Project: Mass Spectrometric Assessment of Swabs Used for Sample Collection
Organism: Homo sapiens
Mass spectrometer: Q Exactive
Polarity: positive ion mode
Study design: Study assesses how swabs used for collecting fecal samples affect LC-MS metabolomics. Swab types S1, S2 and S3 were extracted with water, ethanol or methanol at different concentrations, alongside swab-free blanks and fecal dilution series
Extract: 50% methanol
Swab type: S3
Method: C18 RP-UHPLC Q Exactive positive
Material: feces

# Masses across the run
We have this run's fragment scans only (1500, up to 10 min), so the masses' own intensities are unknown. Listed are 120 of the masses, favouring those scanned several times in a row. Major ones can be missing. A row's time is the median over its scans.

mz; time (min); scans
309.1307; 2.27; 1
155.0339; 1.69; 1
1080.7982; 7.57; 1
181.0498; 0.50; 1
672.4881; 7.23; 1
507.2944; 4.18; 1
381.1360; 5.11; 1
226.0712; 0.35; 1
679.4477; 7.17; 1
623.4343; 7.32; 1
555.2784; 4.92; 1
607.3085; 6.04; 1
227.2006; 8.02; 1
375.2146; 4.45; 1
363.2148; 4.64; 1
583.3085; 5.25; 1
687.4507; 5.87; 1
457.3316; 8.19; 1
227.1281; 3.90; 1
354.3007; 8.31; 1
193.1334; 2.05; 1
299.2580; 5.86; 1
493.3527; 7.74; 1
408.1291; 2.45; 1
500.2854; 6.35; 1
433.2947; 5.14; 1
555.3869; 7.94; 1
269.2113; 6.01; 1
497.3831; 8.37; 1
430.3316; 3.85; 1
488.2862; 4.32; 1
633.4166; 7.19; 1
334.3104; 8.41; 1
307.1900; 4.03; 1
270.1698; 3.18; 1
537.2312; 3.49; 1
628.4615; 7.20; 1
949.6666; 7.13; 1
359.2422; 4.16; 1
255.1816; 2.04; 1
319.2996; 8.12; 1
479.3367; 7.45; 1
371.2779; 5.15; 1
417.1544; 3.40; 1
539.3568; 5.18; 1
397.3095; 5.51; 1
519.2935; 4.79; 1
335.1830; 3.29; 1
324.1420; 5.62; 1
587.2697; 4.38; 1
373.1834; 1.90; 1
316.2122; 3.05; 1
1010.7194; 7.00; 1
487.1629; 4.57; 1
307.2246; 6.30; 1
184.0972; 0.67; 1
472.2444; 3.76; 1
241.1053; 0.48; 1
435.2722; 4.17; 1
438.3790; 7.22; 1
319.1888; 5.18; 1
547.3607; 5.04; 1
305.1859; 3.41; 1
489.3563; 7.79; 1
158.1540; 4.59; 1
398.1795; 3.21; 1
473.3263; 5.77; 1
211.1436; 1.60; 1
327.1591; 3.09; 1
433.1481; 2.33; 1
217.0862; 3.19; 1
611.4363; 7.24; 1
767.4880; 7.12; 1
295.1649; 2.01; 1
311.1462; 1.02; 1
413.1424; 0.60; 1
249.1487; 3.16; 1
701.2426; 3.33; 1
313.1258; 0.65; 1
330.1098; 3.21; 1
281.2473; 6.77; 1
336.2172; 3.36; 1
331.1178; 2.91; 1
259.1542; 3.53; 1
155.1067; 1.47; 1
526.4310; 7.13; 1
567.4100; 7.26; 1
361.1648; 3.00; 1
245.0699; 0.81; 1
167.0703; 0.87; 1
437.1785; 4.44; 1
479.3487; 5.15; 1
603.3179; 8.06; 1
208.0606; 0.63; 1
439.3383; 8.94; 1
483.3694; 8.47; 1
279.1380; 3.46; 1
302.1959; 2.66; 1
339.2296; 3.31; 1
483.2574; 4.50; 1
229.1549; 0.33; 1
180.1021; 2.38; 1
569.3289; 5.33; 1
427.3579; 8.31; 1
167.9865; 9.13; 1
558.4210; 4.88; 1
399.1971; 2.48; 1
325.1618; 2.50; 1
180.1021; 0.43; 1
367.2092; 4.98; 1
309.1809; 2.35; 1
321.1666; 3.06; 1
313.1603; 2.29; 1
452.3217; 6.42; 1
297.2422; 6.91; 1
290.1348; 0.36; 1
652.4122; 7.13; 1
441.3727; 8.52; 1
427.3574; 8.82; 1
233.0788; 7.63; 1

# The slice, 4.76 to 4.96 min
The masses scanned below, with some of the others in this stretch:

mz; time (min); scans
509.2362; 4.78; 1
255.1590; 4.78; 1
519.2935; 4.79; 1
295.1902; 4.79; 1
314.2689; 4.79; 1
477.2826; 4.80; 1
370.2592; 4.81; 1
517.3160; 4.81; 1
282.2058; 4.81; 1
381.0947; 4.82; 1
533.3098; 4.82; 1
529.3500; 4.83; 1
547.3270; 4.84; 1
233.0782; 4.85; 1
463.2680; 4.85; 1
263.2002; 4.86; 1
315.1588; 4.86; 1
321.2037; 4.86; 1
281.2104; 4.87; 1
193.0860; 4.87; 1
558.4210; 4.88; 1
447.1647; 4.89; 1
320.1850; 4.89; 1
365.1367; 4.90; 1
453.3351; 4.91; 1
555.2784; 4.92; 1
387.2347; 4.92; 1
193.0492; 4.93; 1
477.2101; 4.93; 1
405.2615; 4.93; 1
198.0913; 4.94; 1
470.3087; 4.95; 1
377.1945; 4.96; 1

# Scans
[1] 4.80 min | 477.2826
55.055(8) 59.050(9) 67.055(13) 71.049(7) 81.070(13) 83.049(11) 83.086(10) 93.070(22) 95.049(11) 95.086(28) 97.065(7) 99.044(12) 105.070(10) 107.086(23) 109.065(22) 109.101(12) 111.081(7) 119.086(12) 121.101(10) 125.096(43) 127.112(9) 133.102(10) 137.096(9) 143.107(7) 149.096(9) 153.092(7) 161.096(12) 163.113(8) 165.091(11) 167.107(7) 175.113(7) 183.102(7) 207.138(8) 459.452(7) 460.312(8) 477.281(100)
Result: Ranked ion formulas (unconfirmed): C25H42NaO7+ 0.27. Fragments with one fitting formula: 163.113 C11H15O+, 153.092 C9H13O2+, 149.096 C10H13O+, 143.107 C8H15O2+, 137.096 C9H13O+, 133.102 C10H13+, 127.112 C8H15O+, 125.096 C8H13O+, 121.101 C9H13+, 119.086 C9H11+, 111.081 C7H11O+, 109.101 C8H13+, 109.065 C7H9O+, 107.086 C8H11+, 105.070 C8H9+, 99.044 C5H7O2+, 97.065 C6H9O+, 95.086 C7H11+, 95.049 C6H7O+, 93.070 C7H9+, 83.086 C6H11+, 83.049 C5H7O+, 81.070 C6H9+, 71.049 C4H7O+, 67.055 C5H7+, 59.050 C3H7O+, 55.055 C4H7+.

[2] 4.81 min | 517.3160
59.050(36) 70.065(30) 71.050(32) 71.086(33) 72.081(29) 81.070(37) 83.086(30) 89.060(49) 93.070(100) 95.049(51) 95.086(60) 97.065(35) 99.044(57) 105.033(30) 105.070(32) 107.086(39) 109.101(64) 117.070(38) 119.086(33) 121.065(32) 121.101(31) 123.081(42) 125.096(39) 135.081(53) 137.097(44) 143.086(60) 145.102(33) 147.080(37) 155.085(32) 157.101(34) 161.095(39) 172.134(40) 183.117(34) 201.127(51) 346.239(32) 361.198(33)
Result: Fragments with one fitting formula: 172.134 C9H18NO2+, 157.101 C12H13+, 145.102 C11H13+, 143.086 C11H11+, 137.097 C9H13O+, 135.081 C9H11O+, 125.096 C8H13O+, 123.081 C8H11O+, 121.101 C9H13+, 121.065 C8H9O+, 119.086 C9H11+, 117.070 C9H9+, 109.101 C8H13+, 107.086 C8H11+, 105.070 C8H9+, 99.044 C5H7O2+, 97.065 C6H9O+, 95.086 C7H11+, 95.049 C6H7O+, 93.070 C7H9+, 89.060 C4H9O2+, 83.086 C6H11+, 81.070 C6H9+, 72.081 C4H10N+, 71.086 C5H11+, 71.050 C4H7O+, 70.065 C4H8N+, 59.050 C3H7O+. Commonly read as 89.060 (polyethylene glycol unit), 70.065 (proline immonium), though other structures fit.

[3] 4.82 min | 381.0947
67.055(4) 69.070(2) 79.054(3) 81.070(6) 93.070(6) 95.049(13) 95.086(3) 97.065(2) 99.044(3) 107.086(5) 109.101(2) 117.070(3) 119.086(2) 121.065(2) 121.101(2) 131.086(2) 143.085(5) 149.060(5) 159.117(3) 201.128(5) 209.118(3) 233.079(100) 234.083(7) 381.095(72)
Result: Ranked ion formulas (unconfirmed): C14H22O10P+ 0.64; C19H18NaO7+ 0.29. If C14H22O10P+: peaks explained: 233.079 C6H18O7P+, 201.128 C14H17O+, 149.060 C9H9O2+, 143.085 C11H11+, 107.086 C8H11+, 95.049 C6H7O+, 93.070 C7H9+, 81.070 C6H9+.

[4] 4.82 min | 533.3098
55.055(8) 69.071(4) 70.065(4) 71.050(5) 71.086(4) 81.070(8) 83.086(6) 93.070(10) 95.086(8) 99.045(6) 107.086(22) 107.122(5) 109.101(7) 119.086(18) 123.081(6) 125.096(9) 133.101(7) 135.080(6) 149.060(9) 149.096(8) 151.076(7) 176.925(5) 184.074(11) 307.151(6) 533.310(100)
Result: Fragments with one fitting formula: 151.076 C9H11O2+, 149.096 C10H13O+, 133.101 C10H13+, 125.096 C8H13O+, 123.081 C8H11O+, 119.086 C9H11+, 109.101 C8H13+, 107.086 C8H11+, 99.045 C5H7O2+, 95.086 C7H11+, 93.070 C7H9+, 83.086 C6H11+, 81.070 C6H9+, 71.086 C5H11+, 71.050 C4H7O+, 70.065 C4H8N+, 55.055 C4H7+. Commonly read as 70.065 (proline immonium), though other structures fit.

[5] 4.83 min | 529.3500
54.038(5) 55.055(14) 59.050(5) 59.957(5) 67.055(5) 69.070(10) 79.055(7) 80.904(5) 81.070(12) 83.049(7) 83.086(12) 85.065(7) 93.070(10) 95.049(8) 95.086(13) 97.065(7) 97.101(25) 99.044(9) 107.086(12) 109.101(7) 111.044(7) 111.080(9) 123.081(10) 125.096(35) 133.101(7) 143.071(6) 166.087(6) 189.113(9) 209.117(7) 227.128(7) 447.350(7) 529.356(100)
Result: Ranked ion formulas (unconfirmed): C25H54O9P+ 0.70; C30H50NaO6+ 0.18. Top candidate: [M+H]+ of C25H53O9P. If C25H54O9P+: assigned product ions: 227.128 C12H19O4+, 209.117 C12H17O3+, 189.113 C9H17O4+, 143.071 C7H11O3+, 133.101 C10H13+, 125.096 C8H13O+, 123.081 C8H11O+, 111.080 C7H11O+, 111.044 C6H7O2+, 109.101 C8H13+, 107.086 C8H11+, 99.044 C5H7O2+, 97.101 C7H13+, 97.065 C6H9O+, 95.086 C7H11+, 95.049 C6H7O+, 93.070 C7H9+, 85.065 C5H9O+, 83.086 C6H11+, 83.049 C5H7O+, 81.070 C6H9+, 79.055 C6H7+, 69.070 C5H9+, 67.055 C5H7+, 59.050 C3H7O+, 55.055 C4H7+.

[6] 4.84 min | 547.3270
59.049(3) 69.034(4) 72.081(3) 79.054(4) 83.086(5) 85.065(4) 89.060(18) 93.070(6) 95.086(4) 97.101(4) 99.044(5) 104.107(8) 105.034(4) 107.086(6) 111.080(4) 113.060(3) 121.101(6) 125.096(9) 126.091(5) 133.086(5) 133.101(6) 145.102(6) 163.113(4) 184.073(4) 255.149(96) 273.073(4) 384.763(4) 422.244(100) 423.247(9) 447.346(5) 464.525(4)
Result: Ion C32H43N4O4+, likely [M+H]+ of C32H42N4O4; structure open. A better scan would help confirm this.
Annotated peaks: 69.034 C4H5O+; 83.086 C6H11+; 93.070 C7H9+; 95.086 C7H11+; 99.044 C5H7O2+; 104.107 C5H14NO+; 105.034 C7H5O+; 107.086 C8H11+; 111.080 C7H11O+; 121.101 C9H13+; 125.096 C8H13O+; 126.091 C7H12NO+; 133.101 C10H13+; 145.102 C11H13+; 163.113 C11H15O+; 255.149 C16H19N2O+; 422.244 C25H32N3O3+

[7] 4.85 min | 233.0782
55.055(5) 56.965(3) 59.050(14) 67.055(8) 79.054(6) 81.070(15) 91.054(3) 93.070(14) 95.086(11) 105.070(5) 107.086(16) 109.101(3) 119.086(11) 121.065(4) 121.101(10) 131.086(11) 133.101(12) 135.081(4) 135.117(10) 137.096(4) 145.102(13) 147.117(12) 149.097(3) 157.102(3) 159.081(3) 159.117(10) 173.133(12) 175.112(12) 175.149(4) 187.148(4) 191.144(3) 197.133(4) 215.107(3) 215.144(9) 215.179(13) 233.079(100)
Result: Best ion formula, uncertain: C11H14NaO4+.
Annotated peaks: 55.055 C4H7+; 59.050 C3H7O+; 67.055 C5H7+; 79.054 C6H7+; 81.070 C6H9+; 91.054 C7H7+; 93.070 C7H9+; 95.086 C7H11+; 105.070 C8H9+; 107.086 C8H11+; 109.101 C8H13+; 119.086 C9H11+; 121.065 C8H9O+; 121.101 C9H13+; 131.086 C10H11+; 135.081 C9H11O+ (C2H3NaO3 lost); 137.096 C9H13O+ (C2HNaO3 lost); 149.097 C10H13O+ (CHNaO3 lost); 159.081 C11H11O+; 233.079 C11H14NaO4+ (precursor)

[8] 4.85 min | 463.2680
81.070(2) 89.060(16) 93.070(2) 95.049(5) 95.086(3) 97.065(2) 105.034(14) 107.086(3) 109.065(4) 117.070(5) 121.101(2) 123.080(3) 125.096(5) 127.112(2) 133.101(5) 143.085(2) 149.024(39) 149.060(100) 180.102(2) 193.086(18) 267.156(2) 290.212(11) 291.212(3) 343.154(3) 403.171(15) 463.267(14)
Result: Best ion formula, uncertain: C24H40NaO7+. Another ion of the same compound would help confirm this.
Annotated peaks: 95.049 C6H7O+; 105.034 C7H5O+; 109.065 C7H9O+; 117.070 C9H9+; 125.096 C8H13O+; 133.101 C10H13+; 149.024 C8H5O3+; 149.060 C9H9O2+; 193.086 C11H13O3+; 463.267 C24H40NaO7+ (precursor)

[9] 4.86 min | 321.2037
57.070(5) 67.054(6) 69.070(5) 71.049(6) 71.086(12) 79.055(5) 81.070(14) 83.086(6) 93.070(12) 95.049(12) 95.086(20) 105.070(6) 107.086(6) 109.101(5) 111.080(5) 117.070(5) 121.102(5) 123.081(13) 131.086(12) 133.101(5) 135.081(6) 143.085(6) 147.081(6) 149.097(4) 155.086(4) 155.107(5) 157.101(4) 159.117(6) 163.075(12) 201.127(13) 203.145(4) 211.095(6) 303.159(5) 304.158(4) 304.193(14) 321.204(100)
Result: Fragments with one fitting formula: 155.107 C9H15O2+, 123.081 C8H11O+, 117.070 C9H9+, 111.080 C7H11O+, 109.101 C8H13+, 107.086 C8H11+, 105.070 C8H9+, 95.086 C7H11+, 95.049 C6H7O+, 93.070 C7H9+, 83.086 C6H11+, 81.070 C6H9+, 79.055 C6H7+, 71.086 C5H11+, 71.049 C4H7O+, 69.070 C5H9+, 67.054 C5H7+, 57.070 C4H9+.

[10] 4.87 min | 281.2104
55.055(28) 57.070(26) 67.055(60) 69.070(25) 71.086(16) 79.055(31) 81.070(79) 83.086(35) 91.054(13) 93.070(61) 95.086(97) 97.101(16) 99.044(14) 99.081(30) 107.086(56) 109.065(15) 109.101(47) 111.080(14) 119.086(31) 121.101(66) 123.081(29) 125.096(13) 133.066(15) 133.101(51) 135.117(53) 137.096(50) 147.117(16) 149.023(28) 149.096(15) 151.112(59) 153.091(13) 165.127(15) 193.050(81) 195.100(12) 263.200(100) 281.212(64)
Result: Ion C17H29O3+, likely [M+H]+ of C17H28O3; structure open.
Annotated peaks: 55.055 C4H7+; 57.070 C4H9+; 67.055 C5H7+; 69.070 C5H9+; 71.086 C5H11+; 79.055 C6H7+; 81.070 C6H9+; 83.086 C6H11+; 91.054 C7H7+; 93.070 C7H9+; 95.086 C7H11+; 97.101 C7H13+; 99.044 C5H7O2+; 99.081 C6H11O+; 107.086 C8H11+; 109.065 C7H9O+; 109.101 C8H13+; 111.080 C7H11O+; 119.086 C9H11+; 121.101 C9H13+; 123.081 C8H11O+; 125.096 C8H13O+; 133.066 C9H9O+; 133.101 C10H13+; 135.117 C10H15+; 137.096 C9H13O+; 147.117 C11H15+; 149.096 C10H13O+; 151.112 C10H15O+; 153.091 C9H13O2+; 165.127 C11H17O+; 263.200 C17H27O2+ (H2O lost); 281.212 C17H29O3+ (precursor)

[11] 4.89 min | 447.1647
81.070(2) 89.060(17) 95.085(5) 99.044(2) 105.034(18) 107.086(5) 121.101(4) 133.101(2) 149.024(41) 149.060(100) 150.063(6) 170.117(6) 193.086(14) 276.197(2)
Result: Best ion formula, uncertain: C23H27O9+.
Annotated peaks: 89.060 C4H9O2+; 95.085 C7H11+; 105.034 C7H5O+; 107.086 C8H11+; 149.024 C8H5O3+; 149.060 C9H9O2+; 193.086 C11H13O3+

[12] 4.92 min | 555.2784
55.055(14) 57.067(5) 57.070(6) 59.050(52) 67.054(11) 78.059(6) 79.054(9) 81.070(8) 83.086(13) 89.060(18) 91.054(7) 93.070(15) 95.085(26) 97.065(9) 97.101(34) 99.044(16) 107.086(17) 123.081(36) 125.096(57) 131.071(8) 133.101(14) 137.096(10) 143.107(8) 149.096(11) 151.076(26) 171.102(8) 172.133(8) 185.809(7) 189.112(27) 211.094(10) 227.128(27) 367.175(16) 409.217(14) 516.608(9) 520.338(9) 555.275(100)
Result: Fragments with one fitting formula: 171.102 C9H15O3+, 143.107 C8H15O2+, 137.096 C9H13O+, 133.101 C10H13+, 131.071 C6H11O3+, 125.096 C8H13O+, 123.081 C8H11O+, 107.086 C8H11+, 99.044 C5H7O2+, 97.101 C7H13+, 97.065 C6H9O+, 95.085 C7H11+, 93.070 C7H9+, 91.054 C7H7+, 89.060 C4H9O2+, 83.086 C6H11+, 81.070 C6H9+, 79.054 C6H7+, 67.054 C5H7+, 59.050 C3H7O+, 57.070 C4H9+, 55.055 C4H7+. Commonly read as 89.060 (polyethylene glycol unit), though other structures fit.

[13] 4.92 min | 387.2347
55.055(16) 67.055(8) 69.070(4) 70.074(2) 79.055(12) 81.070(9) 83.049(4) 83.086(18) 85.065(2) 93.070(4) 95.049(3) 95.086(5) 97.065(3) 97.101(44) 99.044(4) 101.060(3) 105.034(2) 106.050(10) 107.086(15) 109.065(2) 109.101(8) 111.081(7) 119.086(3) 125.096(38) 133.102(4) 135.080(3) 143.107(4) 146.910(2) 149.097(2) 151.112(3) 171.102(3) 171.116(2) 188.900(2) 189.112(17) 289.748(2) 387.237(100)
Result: Ranked ion formulas (unconfirmed): C18H36NaO7+ 0.13. Fragments with one fitting formula: 171.102 C9H15O3+, 151.112 C10H15O+, 143.107 C8H15O2+, 135.080 C9H11O+, 133.102 C10H13+, 125.096 C8H13O+, 119.086 C9H11+, 111.081 C7H11O+, 109.101 C8H13+, 107.086 C8H11+, 106.050 C3H8NO3+, 101.060 C5H9O2+, 99.044 C5H7O2+, 97.101 C7H13+, 97.065 C6H9O+, 95.086 C7H11+, 93.070 C7H9+, 83.086 C6H11+, 83.049 C5H7O+, 81.070 C6H9+, 79.055 C6H7+, 69.070 C5H9+, 67.055 C5H7+, 55.055 C4H7+.

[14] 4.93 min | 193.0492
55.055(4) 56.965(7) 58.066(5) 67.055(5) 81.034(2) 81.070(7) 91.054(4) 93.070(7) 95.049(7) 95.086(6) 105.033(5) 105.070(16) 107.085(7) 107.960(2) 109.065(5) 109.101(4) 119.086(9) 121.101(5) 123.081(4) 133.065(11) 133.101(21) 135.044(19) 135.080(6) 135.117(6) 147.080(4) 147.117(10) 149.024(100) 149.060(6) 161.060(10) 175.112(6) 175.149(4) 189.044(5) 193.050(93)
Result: Composition C10H9O4+; not identified further. A better scan would help confirm this.
Annotated peaks: 93.070 C7H9+ (C3O4 lost); 95.049 C6H7O+ (C4H2O3 lost); 105.033 C7H5O+ (C3H4O3 lost); 105.070 C8H9+ (C2O4 lost); 109.065 C7H9O+ (C3O3 lost); 135.044 C8H7O2+ (C2H2O2 lost); 149.024 C8H5O3+ (C2H4O lost); 149.060 C9H9O2+ (CO2 lost); 193.050 C10H9O4+ (precursor)

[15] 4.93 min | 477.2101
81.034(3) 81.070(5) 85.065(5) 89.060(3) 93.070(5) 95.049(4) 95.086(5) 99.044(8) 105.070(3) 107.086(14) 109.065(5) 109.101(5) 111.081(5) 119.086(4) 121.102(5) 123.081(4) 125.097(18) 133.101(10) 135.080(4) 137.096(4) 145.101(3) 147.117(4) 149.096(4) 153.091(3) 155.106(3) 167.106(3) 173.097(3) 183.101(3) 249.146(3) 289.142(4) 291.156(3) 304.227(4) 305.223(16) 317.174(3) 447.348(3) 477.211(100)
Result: Fragments with one fitting formula: 147.117 C11H15+, 145.101 C11H13+, 137.096 C9H13O+, 135.080 C9H11O+, 133.101 C10H13+, 125.097 C8H13O+, 123.081 C8H11O+, 121.102 C9H13+, 119.086 C9H11+, 111.081 C7H11O+, 109.101 C8H13+, 109.065 C7H9O+, 107.086 C8H11+, 105.070 C8H9+, 99.044 C5H7O2+, 95.086 C7H11+, 95.049 C6H7O+, 93.070 C7H9+, 89.060 C4H9O2+, 85.065 C5H9O+, 81.070 C6H9+, 81.034 C5H5O+. Commonly read as 89.060 (polyethylene glycol unit), though other structures fit.

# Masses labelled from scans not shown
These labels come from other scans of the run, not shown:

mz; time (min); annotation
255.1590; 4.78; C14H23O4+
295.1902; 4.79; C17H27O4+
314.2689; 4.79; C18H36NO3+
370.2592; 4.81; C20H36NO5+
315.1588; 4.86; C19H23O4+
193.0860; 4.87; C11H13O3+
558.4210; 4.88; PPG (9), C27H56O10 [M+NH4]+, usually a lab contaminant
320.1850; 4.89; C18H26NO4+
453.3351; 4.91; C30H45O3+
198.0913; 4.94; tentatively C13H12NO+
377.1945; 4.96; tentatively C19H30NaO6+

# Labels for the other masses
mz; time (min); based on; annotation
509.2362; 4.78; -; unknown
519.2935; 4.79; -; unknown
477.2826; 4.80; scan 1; unknown
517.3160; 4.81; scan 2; unknown
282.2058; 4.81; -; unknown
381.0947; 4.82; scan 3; unknown
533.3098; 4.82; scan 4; unknown
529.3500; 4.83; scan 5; unknown
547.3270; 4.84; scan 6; probably C32H42N4O4 [M+H]+
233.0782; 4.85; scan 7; tentatively C11H14NaO4+
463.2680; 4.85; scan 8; tentatively C24H40NaO7+
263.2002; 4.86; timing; probably [M+H-H2O]+ of the molecule that gives 281.2104 (C17H28O3)
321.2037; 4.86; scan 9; unknown
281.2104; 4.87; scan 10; probably C17H28O3 [M+H]+
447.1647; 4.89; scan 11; tentatively C23H27O9+
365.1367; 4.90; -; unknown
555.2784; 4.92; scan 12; unknown
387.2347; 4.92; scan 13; unknown
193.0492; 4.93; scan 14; probably C10H9O4+
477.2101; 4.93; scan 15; unknown
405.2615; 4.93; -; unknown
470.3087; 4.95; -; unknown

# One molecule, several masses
- At 4.87 min, 2 masses probably come from one molecule, C17H28O3: 281.2104 [M+H]+ and 263.2002 [M+H-H2O]+.